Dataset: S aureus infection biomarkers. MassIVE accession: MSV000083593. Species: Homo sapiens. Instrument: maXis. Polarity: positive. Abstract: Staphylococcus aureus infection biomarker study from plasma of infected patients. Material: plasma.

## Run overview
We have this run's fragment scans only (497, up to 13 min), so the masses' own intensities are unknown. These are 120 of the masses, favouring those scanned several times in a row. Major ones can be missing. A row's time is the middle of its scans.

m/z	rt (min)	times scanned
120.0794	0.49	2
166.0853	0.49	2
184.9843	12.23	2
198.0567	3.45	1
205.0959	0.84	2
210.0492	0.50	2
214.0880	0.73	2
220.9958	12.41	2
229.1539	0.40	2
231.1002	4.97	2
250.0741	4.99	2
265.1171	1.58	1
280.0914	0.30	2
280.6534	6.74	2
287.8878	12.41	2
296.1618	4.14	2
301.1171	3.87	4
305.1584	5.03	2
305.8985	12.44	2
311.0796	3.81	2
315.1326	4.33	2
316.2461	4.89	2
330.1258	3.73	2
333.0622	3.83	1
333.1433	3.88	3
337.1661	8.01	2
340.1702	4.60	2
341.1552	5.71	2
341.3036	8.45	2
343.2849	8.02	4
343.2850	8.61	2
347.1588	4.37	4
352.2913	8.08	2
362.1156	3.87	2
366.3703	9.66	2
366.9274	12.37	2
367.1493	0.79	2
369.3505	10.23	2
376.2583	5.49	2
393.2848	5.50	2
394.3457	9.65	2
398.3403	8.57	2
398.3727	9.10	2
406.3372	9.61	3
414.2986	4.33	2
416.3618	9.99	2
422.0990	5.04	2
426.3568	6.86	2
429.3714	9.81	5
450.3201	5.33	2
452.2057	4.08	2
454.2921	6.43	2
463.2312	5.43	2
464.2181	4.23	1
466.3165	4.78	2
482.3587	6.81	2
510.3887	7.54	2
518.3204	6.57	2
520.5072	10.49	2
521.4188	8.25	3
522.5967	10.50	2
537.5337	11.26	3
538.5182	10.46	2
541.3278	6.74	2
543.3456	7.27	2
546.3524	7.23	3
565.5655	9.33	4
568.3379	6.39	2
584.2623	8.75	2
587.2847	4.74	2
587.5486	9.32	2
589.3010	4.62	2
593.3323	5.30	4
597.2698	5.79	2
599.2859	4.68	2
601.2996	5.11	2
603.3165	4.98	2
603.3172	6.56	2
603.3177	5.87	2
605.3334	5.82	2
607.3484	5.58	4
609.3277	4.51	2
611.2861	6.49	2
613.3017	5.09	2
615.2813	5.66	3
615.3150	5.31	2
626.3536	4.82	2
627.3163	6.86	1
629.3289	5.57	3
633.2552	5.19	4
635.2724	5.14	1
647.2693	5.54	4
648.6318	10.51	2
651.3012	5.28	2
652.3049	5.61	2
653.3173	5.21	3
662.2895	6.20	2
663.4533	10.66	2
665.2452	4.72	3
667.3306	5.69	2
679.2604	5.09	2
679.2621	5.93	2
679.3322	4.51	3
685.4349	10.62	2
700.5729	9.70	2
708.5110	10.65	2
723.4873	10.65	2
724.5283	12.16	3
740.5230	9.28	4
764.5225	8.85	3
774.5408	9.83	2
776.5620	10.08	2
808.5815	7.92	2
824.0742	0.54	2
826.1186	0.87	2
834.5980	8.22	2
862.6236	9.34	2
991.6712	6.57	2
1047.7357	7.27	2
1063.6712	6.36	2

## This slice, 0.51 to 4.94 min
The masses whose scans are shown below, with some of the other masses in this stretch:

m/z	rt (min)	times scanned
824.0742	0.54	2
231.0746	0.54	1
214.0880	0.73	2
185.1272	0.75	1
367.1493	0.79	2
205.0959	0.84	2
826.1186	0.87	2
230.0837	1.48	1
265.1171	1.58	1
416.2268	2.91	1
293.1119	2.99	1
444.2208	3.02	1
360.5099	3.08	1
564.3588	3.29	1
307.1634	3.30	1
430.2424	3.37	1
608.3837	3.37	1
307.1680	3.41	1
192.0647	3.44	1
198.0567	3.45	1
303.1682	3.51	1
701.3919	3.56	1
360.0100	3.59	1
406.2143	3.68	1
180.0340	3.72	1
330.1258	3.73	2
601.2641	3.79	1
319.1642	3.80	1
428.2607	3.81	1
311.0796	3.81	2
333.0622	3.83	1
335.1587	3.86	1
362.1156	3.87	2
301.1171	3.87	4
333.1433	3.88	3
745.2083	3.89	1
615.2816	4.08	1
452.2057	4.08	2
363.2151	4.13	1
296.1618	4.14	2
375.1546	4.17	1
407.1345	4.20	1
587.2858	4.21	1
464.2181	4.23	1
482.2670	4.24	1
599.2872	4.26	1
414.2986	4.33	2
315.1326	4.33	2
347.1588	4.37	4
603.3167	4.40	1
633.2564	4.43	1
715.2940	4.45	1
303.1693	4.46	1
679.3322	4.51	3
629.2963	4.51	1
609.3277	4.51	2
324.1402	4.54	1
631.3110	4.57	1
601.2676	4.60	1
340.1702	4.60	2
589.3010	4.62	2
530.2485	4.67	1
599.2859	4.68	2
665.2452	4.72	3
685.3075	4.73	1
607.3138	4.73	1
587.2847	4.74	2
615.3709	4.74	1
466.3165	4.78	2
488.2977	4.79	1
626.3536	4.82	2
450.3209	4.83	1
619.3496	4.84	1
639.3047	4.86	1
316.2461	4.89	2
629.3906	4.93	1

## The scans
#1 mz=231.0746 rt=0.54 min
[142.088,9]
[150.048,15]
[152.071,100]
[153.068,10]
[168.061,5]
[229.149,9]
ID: Ion formula C10H12N2NaO3+; adduct and structure open. This ion alone may not settle the call.

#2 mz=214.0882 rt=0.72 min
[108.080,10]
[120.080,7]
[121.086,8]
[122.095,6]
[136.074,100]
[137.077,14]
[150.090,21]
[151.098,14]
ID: C10H16NO2S+; most likely C10H15NO2S as [M+H]+. No structure assigned.
Peak formulas, by exact mass: 108.080 = C7H10N+; 120.080 = C8H10N+; 122.095 = C8H12N+; 136.074 = C8H10NO+; 150.090 = C9H12NO+
Candidates for C10H15NO2S [M+H]+, with the chance of each: 0.36 4-methoxy-3,5-dimethyl-2-(methylsulfinylmethyl)pyridine, COc1c(C)cnc(CS(C)=O)c1C; 0.64 other

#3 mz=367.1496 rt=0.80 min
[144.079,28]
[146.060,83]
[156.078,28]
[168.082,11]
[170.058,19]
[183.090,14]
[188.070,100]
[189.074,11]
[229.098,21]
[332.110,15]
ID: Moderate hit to 1-beta-D-Glucopyranosyl-L-tryptophan, NC(Cc1cn(C2OC(CO)C(O)C(O)C2O)c2ccccc12)C(=O)O; C17H22N2O7 as [M+H]+. The formula is firmer than the structure.
Peak formulas, by exact mass: 144.079 = C10H10N+; 146.060 = C9H8NO+; 170.058 = C11H8NO+; 183.090 = C12H11N2+; 188.070 = C11H10NO2+; 332.110 = C17H18NO6+

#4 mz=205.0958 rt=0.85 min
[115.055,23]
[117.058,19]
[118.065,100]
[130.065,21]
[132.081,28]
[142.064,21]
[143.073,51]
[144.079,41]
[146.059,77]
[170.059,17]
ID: Tryptophan, C11H12N2O2, [M+H]+, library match (level 2). SMILES NC(Cc1c[nH]c2ccccc12)C(=O)O. Compound class: Organoheterocyclic compounds > Indoles and derivatives.
Peak formulas, by exact mass: 118.065 = C8H8N+ (piece *c1c[nH]c2ccccc12); 130.065 = C9H8N+ indolylmethyl (quinolinium); 132.081 = C9H10N+ (piece *Cc1c[nH]c2ccccc12); 142.064 = C10H8N+; 144.079 = C10H10N+; 146.059 = C9H8NO+; 170.059 = C11H8NO+

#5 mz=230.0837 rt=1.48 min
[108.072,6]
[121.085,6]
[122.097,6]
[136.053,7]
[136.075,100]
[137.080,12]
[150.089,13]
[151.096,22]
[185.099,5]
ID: C10H16NO3S+; most likely C10H15NO3S as [M+H]+. No structure assigned.
Peak formulas, by exact mass: 121.085 = C5H13O3+; 136.075 = C8H10NO+; 150.089 = C9H12NO+

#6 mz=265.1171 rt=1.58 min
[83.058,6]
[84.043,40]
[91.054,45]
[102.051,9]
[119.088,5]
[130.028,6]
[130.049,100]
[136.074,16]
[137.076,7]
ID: Phenylacetylglutamine, C13H16N2O4, [M+H]+, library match (level 2). SMILES NC(=O)CCC(NC(=O)Cc1ccccc1)C(=O)O.
Peak formulas, by exact mass: 84.043 = C4H6NO+; 91.054 = C7H7+ benzyl/tropylium; 130.049 = C5H8NO3+ (piece *C(CCC(N)=O)C(=O)O); 136.074 = C8H10NO+ (piece *NC(=O)Cc1ccccc1)

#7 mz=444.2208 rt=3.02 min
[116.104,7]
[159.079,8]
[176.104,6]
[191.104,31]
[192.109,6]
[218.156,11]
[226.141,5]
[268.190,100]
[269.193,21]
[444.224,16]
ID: C21H34NO9+; most likely C21H33NO9 as [M+H]+. No structure assigned.
Peak formulas, by exact mass: 159.079 = C11H11O+; 191.104 = C12H15O2+; 226.141 = C12H20NO3+; 268.190 = C15H26NO3+; 444.224 = precursor
Candidates for C21H33NO9 [M+H]+, with the chance of each: 0.22 COCCc1ccc(OCC(CNC(C)C)OC2OC(C(=O)O)C(O)C(O)C2O)cc1 (in silico); 0.78 other

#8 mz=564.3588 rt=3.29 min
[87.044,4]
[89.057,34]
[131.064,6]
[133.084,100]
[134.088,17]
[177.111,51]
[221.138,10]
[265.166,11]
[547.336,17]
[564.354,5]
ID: dodecaethylene glycol, OCCOCCOCCOCCOCCOCCOCCOCCOCCOCCOCCOCCO; C24H50O13, [M+NH4]+. No standard was run. Class: Organooxygen compounds.
Peak formulas, by exact mass: 87.044 = C4H7O2+; 133.084 = C6H13O3+ (piece *CCOCCOCCO); 177.111 = C8H17O4+ (piece *CCOCCOCCOCCO); 221.138 = C10H21O5+ (piece *CCOCCOCCOCCOCCO); 564.354 = precursor
Candidates for C24H50O13 [M+NH4]+, with the chance of each: 0.92 dodecaethylene glycol, OCCOCCOCCOCCOCCOCCOCCOCCOCCOCCOCCOCCO; 0.08 other

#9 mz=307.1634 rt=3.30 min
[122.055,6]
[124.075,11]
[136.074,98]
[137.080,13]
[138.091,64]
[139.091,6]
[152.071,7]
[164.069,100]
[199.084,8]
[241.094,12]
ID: Ion formula C16H23N2O4+; adduct and structure open. This scan alone may not settle the call.
Peak formulas, by exact mass: 124.075 = C7H10NO+; 136.074 = C8H10NO+; 138.091 = C8H12NO+; 152.071 = C8H10NO2+; 164.069 = C9H10NO2+; 241.094 = C14H13N2O2+

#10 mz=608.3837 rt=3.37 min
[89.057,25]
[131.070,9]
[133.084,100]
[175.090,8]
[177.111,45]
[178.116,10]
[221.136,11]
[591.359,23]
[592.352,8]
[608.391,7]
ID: Formula C26H54O14, ion [M+NH4]+. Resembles HO-PEG13-OH (OCCOCCOCCOCCOCCOCCOCCOCCOCCOCCOCCOCCOCCO) but not peak for peak; possibly an isomer.
Peak formulas, by exact mass: 133.084 = C6H13O3+; 177.111 = C8H17O4+; 221.136 = C10H21O5+

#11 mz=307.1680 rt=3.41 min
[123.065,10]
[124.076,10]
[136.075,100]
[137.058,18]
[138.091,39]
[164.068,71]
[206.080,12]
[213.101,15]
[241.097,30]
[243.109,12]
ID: Ranked ion formulas (unconfirmed): C13H27N2O4S+ 0.14. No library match.

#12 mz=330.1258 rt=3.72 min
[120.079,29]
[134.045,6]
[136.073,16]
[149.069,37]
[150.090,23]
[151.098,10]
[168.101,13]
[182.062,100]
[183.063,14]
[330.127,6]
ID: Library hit: Ufiprazole; C17H19N3O2S; [M+H]+; COc1ccc2[nH]c(SCc3ncc(C)c(OC)c3C)nc2c1. Belongs to Organoheterocyclic compounds > Benzimidazoles.
Peak formulas, by exact mass: 120.079 = C8H10N+; 149.069 = C8H9N2O+ (piece *c1nc2cc(OC)ccc2[nH]1); 150.090 = C9H12NO+ (piece *Cc1ncc(C)c(OC)c1C); 168.101 = C9H14NO2+; 182.062 = C9H12NOS+ (piece *SCc1ncc(C)c(OC)c1C); 330.127 = precursor

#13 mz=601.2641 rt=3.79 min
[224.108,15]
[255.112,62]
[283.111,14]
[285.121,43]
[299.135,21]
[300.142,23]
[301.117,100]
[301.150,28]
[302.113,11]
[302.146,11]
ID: C33H37N4O7+; most likely C33H36N4O7 as [M+H]+. No structure assigned. Class: Tetrapyrroles and derivatives.
Peak formulas, by exact mass: 255.112 = C15H15N2O2+; 283.111 = C21H15O+; 285.121 = C16H17N2O3+; 300.142 = C14H22NO6+; 301.117 = C16H17N2O4+; 302.113 = C15H16N3O4+; 302.146 = C16H20N3O3+

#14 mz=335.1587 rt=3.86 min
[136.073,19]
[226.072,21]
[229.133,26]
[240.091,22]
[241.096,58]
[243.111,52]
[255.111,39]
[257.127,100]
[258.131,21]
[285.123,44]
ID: C17H23N2O5+; most likely C17H22N2O5 as [M+H]+. No structure assigned.
Peak formulas, by exact mass: 229.133 = C14H17N2O+; 241.096 = C14H13N2O2+; 243.111 = C14H15N2O2+; 255.111 = C15H15N2O2+; 257.127 = C15H17N2O2+; 285.123 = C16H17N2O3+

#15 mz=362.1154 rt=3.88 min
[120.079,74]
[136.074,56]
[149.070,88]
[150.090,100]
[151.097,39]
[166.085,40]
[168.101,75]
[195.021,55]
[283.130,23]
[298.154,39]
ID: Level 3: C17H19N3O4S | [M+H]+ | Omeprazole sulfone or isomer | COc1ccc2[nH]c(S(=O)(=O)Cc3ncc(C)c(OC)c3C)nc2c1. Compound class: Organoheterocyclic compounds > Benzimidazoles.
Peak formulas, by exact mass: 120.079 = C8H10N+; 136.074 = C8H10NO+; 149.070 = C8H9N2O+; 150.090 = C9H12NO+; 166.085 = C9H12NO2+; 168.101 = C9H14NO2+; 298.154 = C17H20N3O2+

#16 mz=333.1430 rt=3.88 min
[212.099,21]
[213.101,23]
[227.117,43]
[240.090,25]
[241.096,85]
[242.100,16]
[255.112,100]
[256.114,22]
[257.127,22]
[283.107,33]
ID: C17H21N2O5+; most likely C17H20N2O5 as [M+H]+. No structure assigned.
Peak formulas, by exact mass: 213.101 = C13H13N2O+; 227.117 = C14H15N2O+; 241.096 = C14H13N2O2+; 255.112 = C15H15N2O2+; 257.127 = C15H17N2O2+; 283.107 = C16H15N2O3+

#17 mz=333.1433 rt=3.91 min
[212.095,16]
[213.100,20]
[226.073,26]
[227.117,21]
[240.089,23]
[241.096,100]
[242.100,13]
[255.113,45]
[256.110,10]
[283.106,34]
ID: C17H21N2O5+; most likely C17H20N2O5 as [M+H]+. No structure assigned.
Peak formulas, by exact mass: 213.100 = C13H13N2O+; 227.117 = C14H15N2O+; 241.096 = C14H13N2O2+; 255.113 = C15H15N2O2+; 283.106 = C16H15N2O3+

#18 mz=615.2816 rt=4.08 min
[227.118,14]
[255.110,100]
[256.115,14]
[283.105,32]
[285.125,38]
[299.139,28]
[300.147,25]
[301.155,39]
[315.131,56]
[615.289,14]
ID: C34H39N4O7+; most likely C34H38N4O7 as [M+H]+. No structure assigned.
Peak formulas, by exact mass: 227.118 = C14H15N2O+; 255.110 = C15H15N2O2+; 283.105 = C16H15N2O3+; 285.125 = C21H17O+; 300.147 = C20H18N3+; 315.131 = C17H19N2O4+

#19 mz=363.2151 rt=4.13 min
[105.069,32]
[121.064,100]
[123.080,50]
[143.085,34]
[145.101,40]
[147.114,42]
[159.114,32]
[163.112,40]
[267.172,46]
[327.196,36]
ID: [M+H]+ of C21H30O5. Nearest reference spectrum Hydrocortisone, CC12CCC(=O)C=C1CCC1C2C(O)CC2(C)C1CCC2(O)C(=O)CO; the fit is partial, so an isomer is as likely. Belongs to Lipids and lipid-like molecules / Steroids and steroid derivatives.
Peak formulas, by exact mass: 105.069 = C8H9+; 121.064 = C8H9O+; 123.080 = C8H11O+; 143.085 = C11H11+; 145.101 = C11H13+; 147.114 = C11H15+; 163.112 = C11H15O+; 267.172 = C19H23O+

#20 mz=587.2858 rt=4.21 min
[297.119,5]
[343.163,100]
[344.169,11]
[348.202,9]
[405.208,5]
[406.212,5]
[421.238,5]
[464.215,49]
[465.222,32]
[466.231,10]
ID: C33H39N4O6+; most likely C33H38N4O6 as [M+H]+. No structure assigned. Class: Tetrapyrroles and derivatives.
Peak formulas, by exact mass: 343.163 = C19H23N2O4+; 421.238 = C28H29N4+
Candidates for C33H38N4O6 [M+H]+, with the chance of each: 0.45 C=CC1=C(C)C(Cc2[nH]c(C=c3[nH]c(=CC4=NC(=O)C(C)C4=CC)c(C)c3CCC(=O)O)c(CCC(=O)O)c2C)NC1=O; 0.55 other

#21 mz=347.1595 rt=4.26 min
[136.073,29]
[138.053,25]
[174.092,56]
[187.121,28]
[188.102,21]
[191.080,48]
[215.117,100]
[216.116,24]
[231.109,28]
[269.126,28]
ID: Ion formula C18H23N2O5+; adduct and structure open.
Peak formulas, by exact mass: 138.053 = C7H8NO2+; 187.121 = C12H15N2+; 191.080 = C10H11N2O2+; 215.117 = C13H15N2O+; 269.126 = C16H17N2O2+

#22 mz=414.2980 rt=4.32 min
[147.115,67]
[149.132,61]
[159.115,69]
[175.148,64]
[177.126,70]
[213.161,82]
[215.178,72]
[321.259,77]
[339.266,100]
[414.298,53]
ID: [M+H-2H2O]+ of C26H43NO5: Glycoursodeoxycholic acid, CC(CCC(=O)NCC(=O)O)C1CCC2C3C(O)CC4CC(O)CCC4(C)C3CCC12C, or an isomer much like it. Class: Steroids and steroid derivatives.
Peak formulas, by exact mass: 147.115 = C11H15+; 149.132 = C11H17+; 159.115 = C12H15+; 175.148 = C13H19+; 177.126 = C12H17O+; 213.161 = C16H21+; 215.178 = C16H23+; 339.266 = C24H35O+; 414.298 = precursor
Candidates for C26H43NO5 [M+H-2H2O]+, with the chance of each: 0.39 Glycoursodeoxycholic acid, CC(CCC(=O)NCC(=O)O)C1CCC2C3C(O)CC4CC(O)CCC4(C)C3CCC12C; 0.03 glycodeoxycholic acid, CC(CCC(=O)NCC(=O)O)C1CCC2C3CCC4CC(O)CCC4(C)C3CC(O)C12C; 0.03 Glycohyodeoxycholic acid, CC(CCC(=O)NCC(=O)O)C1CCC2C3CC(O)C4CC(O)CCC4(C)C3CCC12C; 0.55 other

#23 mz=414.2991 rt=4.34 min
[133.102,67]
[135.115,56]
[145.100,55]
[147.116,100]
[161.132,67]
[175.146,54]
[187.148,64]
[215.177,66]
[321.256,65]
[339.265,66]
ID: [M+H-2H2O]+ of C26H43NO5: Glycoursodeoxycholic acid, CC(CCC(=O)NCC(=O)O)C1CCC2C3C(O)CC4CC(O)CCC4(C)C3CCC12C, or an isomer much like it. Class: Steroids and steroid derivatives.
Peak formulas, by exact mass: 135.115 = C10H15+; 145.100 = C11H13+; 147.116 = C11H15+; 161.132 = C12H17+; 175.146 = C13H19+; 187.148 = C14H19+; 215.177 = C16H23+; 321.256 = C24H33+; 339.265 = C24H35O+
Candidates for C26H43NO5 [M+H-2H2O]+, with the chance of each: 0.33 Glycoursodeoxycholic acid, CC(CCC(=O)NCC(=O)O)C1CCC2C3C(O)CC4CC(O)CCC4(C)C3CCC12C; 0.05 Glycohyodeoxycholic acid, CC(CCC(=O)NCC(=O)O)C1CCC2C3CC(O)C4CC(O)CCC4(C)C3CCC12C; 0.05 glycodeoxycholic acid, CC(CCC(=O)NCC(=O)O)C1CCC2C3CCC4CC(O)CCC4(C)C3CC(O)C12C; 0.57 other

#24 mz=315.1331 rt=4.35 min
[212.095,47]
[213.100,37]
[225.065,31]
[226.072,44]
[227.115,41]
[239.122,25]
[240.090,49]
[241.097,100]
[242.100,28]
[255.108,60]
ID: Ion formula C17H19N2O4+; adduct and structure open. Possibly formed in the source.
Peak formulas, by exact mass: 213.100 = C13H13N2O+; 225.065 = C13H9N2O2+; 227.115 = C14H15N2O+; 241.097 = C14H13N2O2+

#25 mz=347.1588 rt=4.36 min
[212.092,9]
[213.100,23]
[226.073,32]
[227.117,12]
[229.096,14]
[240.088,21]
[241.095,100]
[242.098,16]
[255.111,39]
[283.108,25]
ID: C18H23N2O5+; most likely C18H22N2O5 as [M+H]+. No structure assigned.
Peak formulas, by exact mass: 213.100 = C13H13N2O+; 227.117 = C14H15N2O+; 229.096 = C13H13N2O2+; 241.095 = C14H13N2O2+; 255.111 = C15H15N2O2+; 283.108 = C16H15N2O3+

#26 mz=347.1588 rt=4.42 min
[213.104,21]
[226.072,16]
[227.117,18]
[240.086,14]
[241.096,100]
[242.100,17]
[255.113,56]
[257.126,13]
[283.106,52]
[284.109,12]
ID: C18H23N2O5+; most likely C18H22N2O5 as [M+H]+. No structure assigned.
Peak formulas, by exact mass: 227.117 = C14H15N2O+; 240.086 = C11H14NO5+; 241.096 = C14H13N2O2+; 255.113 = C15H15N2O2+; 257.126 = C15H17N2O2+; 283.106 = C16H15N2O3+

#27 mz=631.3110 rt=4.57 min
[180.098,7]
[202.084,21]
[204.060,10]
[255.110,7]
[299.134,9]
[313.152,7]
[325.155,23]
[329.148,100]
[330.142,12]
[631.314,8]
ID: Tentative composition C33H44N4NaO7+.
Peak formulas, by exact mass: 180.098 = C8H15NNaO2+; 202.084 = C12H12NO2+
Candidates for C33H44N4O7 [M+Na]+, with the chance of each: 0.25 CCC1=C(C)C(Cc2[nH]c(Cc3[nH]c(CC4NC(=O)C(C)=C4CCO)c(C)c3CCC(=O)O)c(CCC(=O)O)c2C)NC1=O; 0.75 other

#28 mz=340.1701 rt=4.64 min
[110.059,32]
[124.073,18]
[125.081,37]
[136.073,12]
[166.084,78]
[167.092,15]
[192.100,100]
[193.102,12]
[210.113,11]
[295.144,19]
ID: Formula: undetermined. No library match.

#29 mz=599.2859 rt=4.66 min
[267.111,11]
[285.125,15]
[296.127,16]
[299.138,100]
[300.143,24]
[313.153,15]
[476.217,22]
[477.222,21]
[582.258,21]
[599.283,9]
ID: C34H39N4O6+; most likely C34H38N4O6 as [M+H]+. No structure assigned. Class: Tetrapyrroles and derivatives.
Peak formulas, by exact mass: 267.111 = C16H15N2O2+; 285.125 = C21H17O+; 296.127 = C18H18NO3+; 299.138 = C17H19N2O3+; 313.153 = C18H21N2O3+; 582.258 = C34H36N3O6+; 599.283 = precursor

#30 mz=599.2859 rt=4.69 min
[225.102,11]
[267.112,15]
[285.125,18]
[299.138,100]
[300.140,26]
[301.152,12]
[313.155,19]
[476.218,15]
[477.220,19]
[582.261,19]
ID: C34H39N4O6+; most likely C34H38N4O6 as [M+H]+. No structure assigned. Class: Tetrapyrroles and derivatives.
Peak formulas, by exact mass: 225.102 = C14H13N2O+; 267.112 = C16H15N2O2+; 285.125 = C21H17O+; 299.138 = C17H19N2O3+; 301.152 = C17H21N2O3+; 313.155 = C23H21O+; 477.220 = C29H33O6+

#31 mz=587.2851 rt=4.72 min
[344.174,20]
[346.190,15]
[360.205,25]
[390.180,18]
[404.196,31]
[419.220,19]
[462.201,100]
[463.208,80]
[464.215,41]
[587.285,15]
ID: C33H39N4O6+; most likely C33H38N4O6 as [M+H]+. No structure assigned. Class: Tetrapyrroles and derivatives.
Peak formulas, by exact mass: 344.174 = C22H22N3O+; 346.190 = C22H24N3O+; 360.205 = C23H26N3O+; 463.208 = C28H31O6+; 464.215 = C26H30N3O5+; 587.285 = precursor
Candidates for C33H38N4O6 [M+H]+, with the chance of each: 0.12 C=CC1=C(C)C(=O)NC1=CC1=NC(=Cc2[nH]c(CC3NC(=O)C(CC)=C3C)c(C)c2CCC(=O)O)C(CCC(=O)O)=C1C (in silico); 0.88 other

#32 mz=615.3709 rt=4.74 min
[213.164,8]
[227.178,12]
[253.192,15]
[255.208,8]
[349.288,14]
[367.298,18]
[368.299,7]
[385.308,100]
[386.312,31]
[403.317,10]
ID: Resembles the [M+H]+ spectrum of Cholic acid glucuronide (CC(CCC(=O)O)C1CCC2C3C(O)CC4CC(OC5OC(C(=O)O)C(O)C(O)C5O)CCC4(C)C3CC(O)C12C, m/z 585.3269); the precursor differs by +C2H6. So [M+H]+ of C32H54O11. The scaffold is a hypothesis.
Peak formulas, by exact mass: 213.164 = C16H21+; 227.178 = C17H23+; 255.208 = C19H27+; 385.308 = C26H41O2+; 403.317 = C26H43O3+

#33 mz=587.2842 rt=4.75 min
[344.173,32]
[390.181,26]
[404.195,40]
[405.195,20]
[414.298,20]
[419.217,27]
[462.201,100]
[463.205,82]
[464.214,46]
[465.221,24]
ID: C33H39N4O6+; most likely C33H38N4O6 as [M+H]+. No structure assigned. Class: Tetrapyrroles and derivatives.
Peak formulas, by exact mass: 344.173 = C22H22N3O+; 405.195 = C28H25N2O+; 463.205 = C28H31O6+; 464.214 = C26H30N3O5+; 465.221 = C28H33O6+

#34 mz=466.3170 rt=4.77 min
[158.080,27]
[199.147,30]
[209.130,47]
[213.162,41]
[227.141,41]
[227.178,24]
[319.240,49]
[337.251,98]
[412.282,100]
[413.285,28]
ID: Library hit: glycocholic acid; C26H43NO6; [M+H]+; N(CC(=O)O)C(=O)CCC(C)C1CCC2C3C(O)CC4CC(O)CCC4(C)C3CC(O)C12C. (Lipids and lipid-like molecules > Steroids and steroid derivatives).
Peak formulas, by exact mass: 158.080 = C7H12NO3+ (piece *C(C)CCC(=O)NCC(=O)O); 199.147 = C15H19+; 209.130 = C16H17+; 213.162 = C16H21+; 227.141 = C16H19O+; 227.178 = C17H23+; 319.240 = C24H31+; 337.251 = C24H33O+; 412.282 = C26H38NO3+

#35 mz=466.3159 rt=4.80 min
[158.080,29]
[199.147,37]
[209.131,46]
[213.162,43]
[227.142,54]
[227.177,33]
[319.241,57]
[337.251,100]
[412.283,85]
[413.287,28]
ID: [M+H]+ of glycocholic acid (C26H43NO6); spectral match. CC(CCC(=O)NCC(=O)O)C1CCC2C3C(O)CC4CC(O)CCC4(C)C3CC(O)C12C. (Lipids and lipid-like molecules > Steroids and steroid derivatives).
Peak formulas, by exact mass: 158.080 = C7H12NO3+ (piece *C(C)CCC(=O)NCC(=O)O); 199.147 = C15H19+; 209.131 = C16H17+; 213.162 = C16H21+; 227.142 = C16H19O+; 227.177 = C17H23+; 319.241 = C24H31+; 337.251 = C24H33O+; 412.283 = C26H38NO3+

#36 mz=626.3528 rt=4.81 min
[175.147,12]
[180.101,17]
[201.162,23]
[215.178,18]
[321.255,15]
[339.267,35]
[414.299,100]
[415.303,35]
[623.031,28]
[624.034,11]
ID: C32H52NO11+; most likely C32H51NO11 as [M+H]+. No structure assigned. Class: Steroids and steroid derivatives.
Peak formulas, by exact mass: 175.147 = C13H19+; 180.101 = C10H14NO2+; 201.162 = C15H21+; 215.178 = C16H23+; 321.255 = C24H33+; 339.267 = C24H35O+; 414.299 = C26H40NO3+
Candidates for C32H51NO11 [M+H]+, with the chance of each: 0.23 Glycochenodeoxycholic acid 3-glucuronide, CC(CCC(=O)NCC(=O)O)C1CCC2C3C(O)CC4CC(OC5OC(C(=O)O)C(O)C(O)C5O)CCC4(C)C3CCC12C; 0.13 CC(CCC(=O)NCC(=O)O)C1CCC2C3CCC4CC(OC5OC(C(=O)O)C(O)C(O)C5O)CCC4(C)C3CC(O)C12C (in silico); 0.64 other

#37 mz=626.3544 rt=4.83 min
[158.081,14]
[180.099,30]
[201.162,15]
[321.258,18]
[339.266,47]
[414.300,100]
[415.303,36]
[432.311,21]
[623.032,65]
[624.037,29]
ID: C32H52NO11+; most likely C32H51NO11 as [M+H]+. No structure assigned. Class: Steroids and steroid derivatives.
Peak formulas, by exact mass: 158.081 = C7H12NO3+; 180.099 = C10H14NO2+; 201.162 = C15H21+; 321.258 = C24H33+; 339.266 = C24H35O+; 414.300 = C26H40NO3+
Candidates for C32H51NO11 [M+H]+, with the chance of each: 0.23 Glycochenodeoxycholic acid 3-glucuronide, CC(CCC(=O)NCC(=O)O)C1CCC2C3C(O)CC4CC(OC5OC(C(=O)O)C(O)C(O)C5O)CCC4(C)C3CCC12C; 0.08 CC(CCC(=O)NCC(=O)O)C1CCC2C3CCC4CC(OC5OC(C(=O)O)C(O)C(O)C5O)CCC4(C)C3CC(O)C12C (in silico); 0.69 other

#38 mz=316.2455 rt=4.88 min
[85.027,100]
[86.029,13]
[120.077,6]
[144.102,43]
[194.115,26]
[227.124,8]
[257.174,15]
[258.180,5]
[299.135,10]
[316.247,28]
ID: [M+H]+ of CAR 10:0, C17H33NO4 (rule-based lipid annotation).
Peak formulas, by exact mass: 85.027 = C4H5O2+; 144.102 = C7H14NO2+; 257.174 = C14H25O4+; 316.247 = precursor

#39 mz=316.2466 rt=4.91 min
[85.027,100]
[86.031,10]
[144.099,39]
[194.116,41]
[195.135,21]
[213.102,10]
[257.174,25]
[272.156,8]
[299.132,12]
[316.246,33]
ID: [M+H]+ of CAR 10:0, C17H33NO4 (rule-based lipid annotation).
Peak formulas, by exact mass: 85.027 = C4H5O2+; 257.174 = C14H25O4+; 316.246 = precursor

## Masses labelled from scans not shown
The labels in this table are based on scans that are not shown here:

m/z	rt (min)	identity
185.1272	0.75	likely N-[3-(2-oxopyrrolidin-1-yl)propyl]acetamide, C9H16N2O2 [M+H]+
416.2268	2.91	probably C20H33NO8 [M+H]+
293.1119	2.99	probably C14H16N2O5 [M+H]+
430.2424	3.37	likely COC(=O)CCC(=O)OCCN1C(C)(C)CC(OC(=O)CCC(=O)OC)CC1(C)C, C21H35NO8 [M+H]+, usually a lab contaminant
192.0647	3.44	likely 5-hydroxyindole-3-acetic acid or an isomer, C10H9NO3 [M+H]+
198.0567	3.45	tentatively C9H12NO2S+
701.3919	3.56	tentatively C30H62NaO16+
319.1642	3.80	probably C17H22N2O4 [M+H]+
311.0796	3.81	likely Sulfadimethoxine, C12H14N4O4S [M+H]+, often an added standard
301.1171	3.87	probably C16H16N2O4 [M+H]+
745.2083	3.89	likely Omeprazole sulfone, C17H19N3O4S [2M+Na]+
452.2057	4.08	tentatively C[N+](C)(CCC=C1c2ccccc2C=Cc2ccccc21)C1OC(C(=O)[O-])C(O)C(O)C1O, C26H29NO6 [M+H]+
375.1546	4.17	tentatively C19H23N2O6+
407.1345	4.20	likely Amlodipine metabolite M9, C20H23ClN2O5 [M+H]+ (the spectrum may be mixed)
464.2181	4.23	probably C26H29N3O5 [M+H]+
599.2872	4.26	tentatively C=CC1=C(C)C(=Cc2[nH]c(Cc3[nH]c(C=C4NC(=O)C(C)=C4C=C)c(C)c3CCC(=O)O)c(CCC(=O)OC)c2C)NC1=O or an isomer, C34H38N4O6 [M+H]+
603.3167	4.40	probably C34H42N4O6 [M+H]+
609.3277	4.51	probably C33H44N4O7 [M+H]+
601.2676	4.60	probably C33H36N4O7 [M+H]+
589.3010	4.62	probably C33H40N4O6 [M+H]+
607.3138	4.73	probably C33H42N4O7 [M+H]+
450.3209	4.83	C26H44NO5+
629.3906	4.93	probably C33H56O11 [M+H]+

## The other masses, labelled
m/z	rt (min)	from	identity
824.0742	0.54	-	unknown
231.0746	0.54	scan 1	probably C10H12N2NaO3+
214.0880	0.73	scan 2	probably C10H15NO2S [M+H]+
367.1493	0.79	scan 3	tentatively 1-beta-D-Glucopyranosyl-L-tryptophan or an isomer, C17H22N2O7 [M+H]+
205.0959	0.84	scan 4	putatively Tryptophan, C11H12N2O2 [M+H]+
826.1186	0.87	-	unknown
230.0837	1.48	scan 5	probably C10H15NO3S [M+H]+
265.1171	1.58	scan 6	putatively Phenylacetylglutamine, C13H16N2O4 [M+H]+
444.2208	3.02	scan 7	probably C21H33NO9 [M+H]+
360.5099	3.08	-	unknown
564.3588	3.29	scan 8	dodecaethylene glycol, C24H50O13 [M+NH4]+, usually a lab contaminant
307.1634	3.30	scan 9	probably C16H23N2O4+
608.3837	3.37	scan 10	tentatively HO-PEG13-OH or an isomer, C26H54O14 [M+NH4]+, usually a lab contaminant
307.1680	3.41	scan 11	unknown
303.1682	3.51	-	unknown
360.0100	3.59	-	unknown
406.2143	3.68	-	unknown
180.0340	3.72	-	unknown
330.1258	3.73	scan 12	putatively Ufiprazole, C17H19N3O2S [M+H]+
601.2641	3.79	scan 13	probably C33H36N4O7 [M+H]+
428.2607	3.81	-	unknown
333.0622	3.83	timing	probably [M+Na]+ of the molecule that gives 311.0796 (likely Sulfadimethoxine), often an added standard
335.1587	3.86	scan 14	probably C17H22N2O5 [M+H]+
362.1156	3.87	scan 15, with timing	probably [M+H]+ of the molecule that gives 745.2083 (likely Omeprazole sulfone)
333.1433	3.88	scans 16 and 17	probably C17H20N2O5 [M+H]+
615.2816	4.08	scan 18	probably C34H38N4O7 [M+H]+
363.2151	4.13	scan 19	tentatively Hydrocortisone or an isomer, C21H30O5 [M+H]+
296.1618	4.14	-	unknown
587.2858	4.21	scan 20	probably C33H38N4O6 [M+H]+
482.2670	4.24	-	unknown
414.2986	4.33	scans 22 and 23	Glycoursodeoxycholic acid or an isomer, C26H43NO5 [M+H-2H2O]+
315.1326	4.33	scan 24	C17H19N2O4+
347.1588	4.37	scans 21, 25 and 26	probably C18H22N2O5 [M+H]+
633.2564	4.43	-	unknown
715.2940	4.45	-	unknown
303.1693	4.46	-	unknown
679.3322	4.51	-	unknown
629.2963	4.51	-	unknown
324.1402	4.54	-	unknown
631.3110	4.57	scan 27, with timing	probably [M+Na]+ of the molecule that gives 609.3277 (C33H44N4O7)
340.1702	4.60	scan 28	unknown
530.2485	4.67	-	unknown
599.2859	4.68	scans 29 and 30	probably C34H38N4O6 [M+H]+
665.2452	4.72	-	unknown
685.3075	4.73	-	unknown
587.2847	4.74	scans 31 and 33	probably C33H38N4O6 [M+H]+
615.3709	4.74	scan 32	probably C32H54O11 [M+H]+
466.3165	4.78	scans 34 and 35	putatively glycocholic acid, C26H43NO6 [M+H]+
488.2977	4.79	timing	probably [M+Na]+ of the molecule that gives 466.3165 (putatively glycocholic acid)
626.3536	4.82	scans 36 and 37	probably C32H51NO11 [M+H]+
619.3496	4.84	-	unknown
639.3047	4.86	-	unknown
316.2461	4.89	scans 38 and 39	CAR 10:0, C17H33NO4 [M+H]+

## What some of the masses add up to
- At 3.81 min, 2 masses probably come from one molecule, likely Sulfadimethoxine (C12H14N4O4S), often an added standard: 311.0796 [M+H]+ and 333.0622 [M+Na]+.
- At 3.89 min, 2 masses probably come from one molecule, likely Omeprazole sulfone (C17H19N3O4S): 745.2083 [2M+Na]+ and 362.1156 [M+H]+.
- At 4.51 min, 2 masses probably come from one molecule, C33H44N4O7: 609.3277 [M+H]+ and 631.3110 [M+Na]+.
- At 4.78 min, 2 masses probably come from one molecule, putatively glycocholic acid (C26H43NO6): 466.3165 [M+H]+ and 488.2977 [M+Na]+.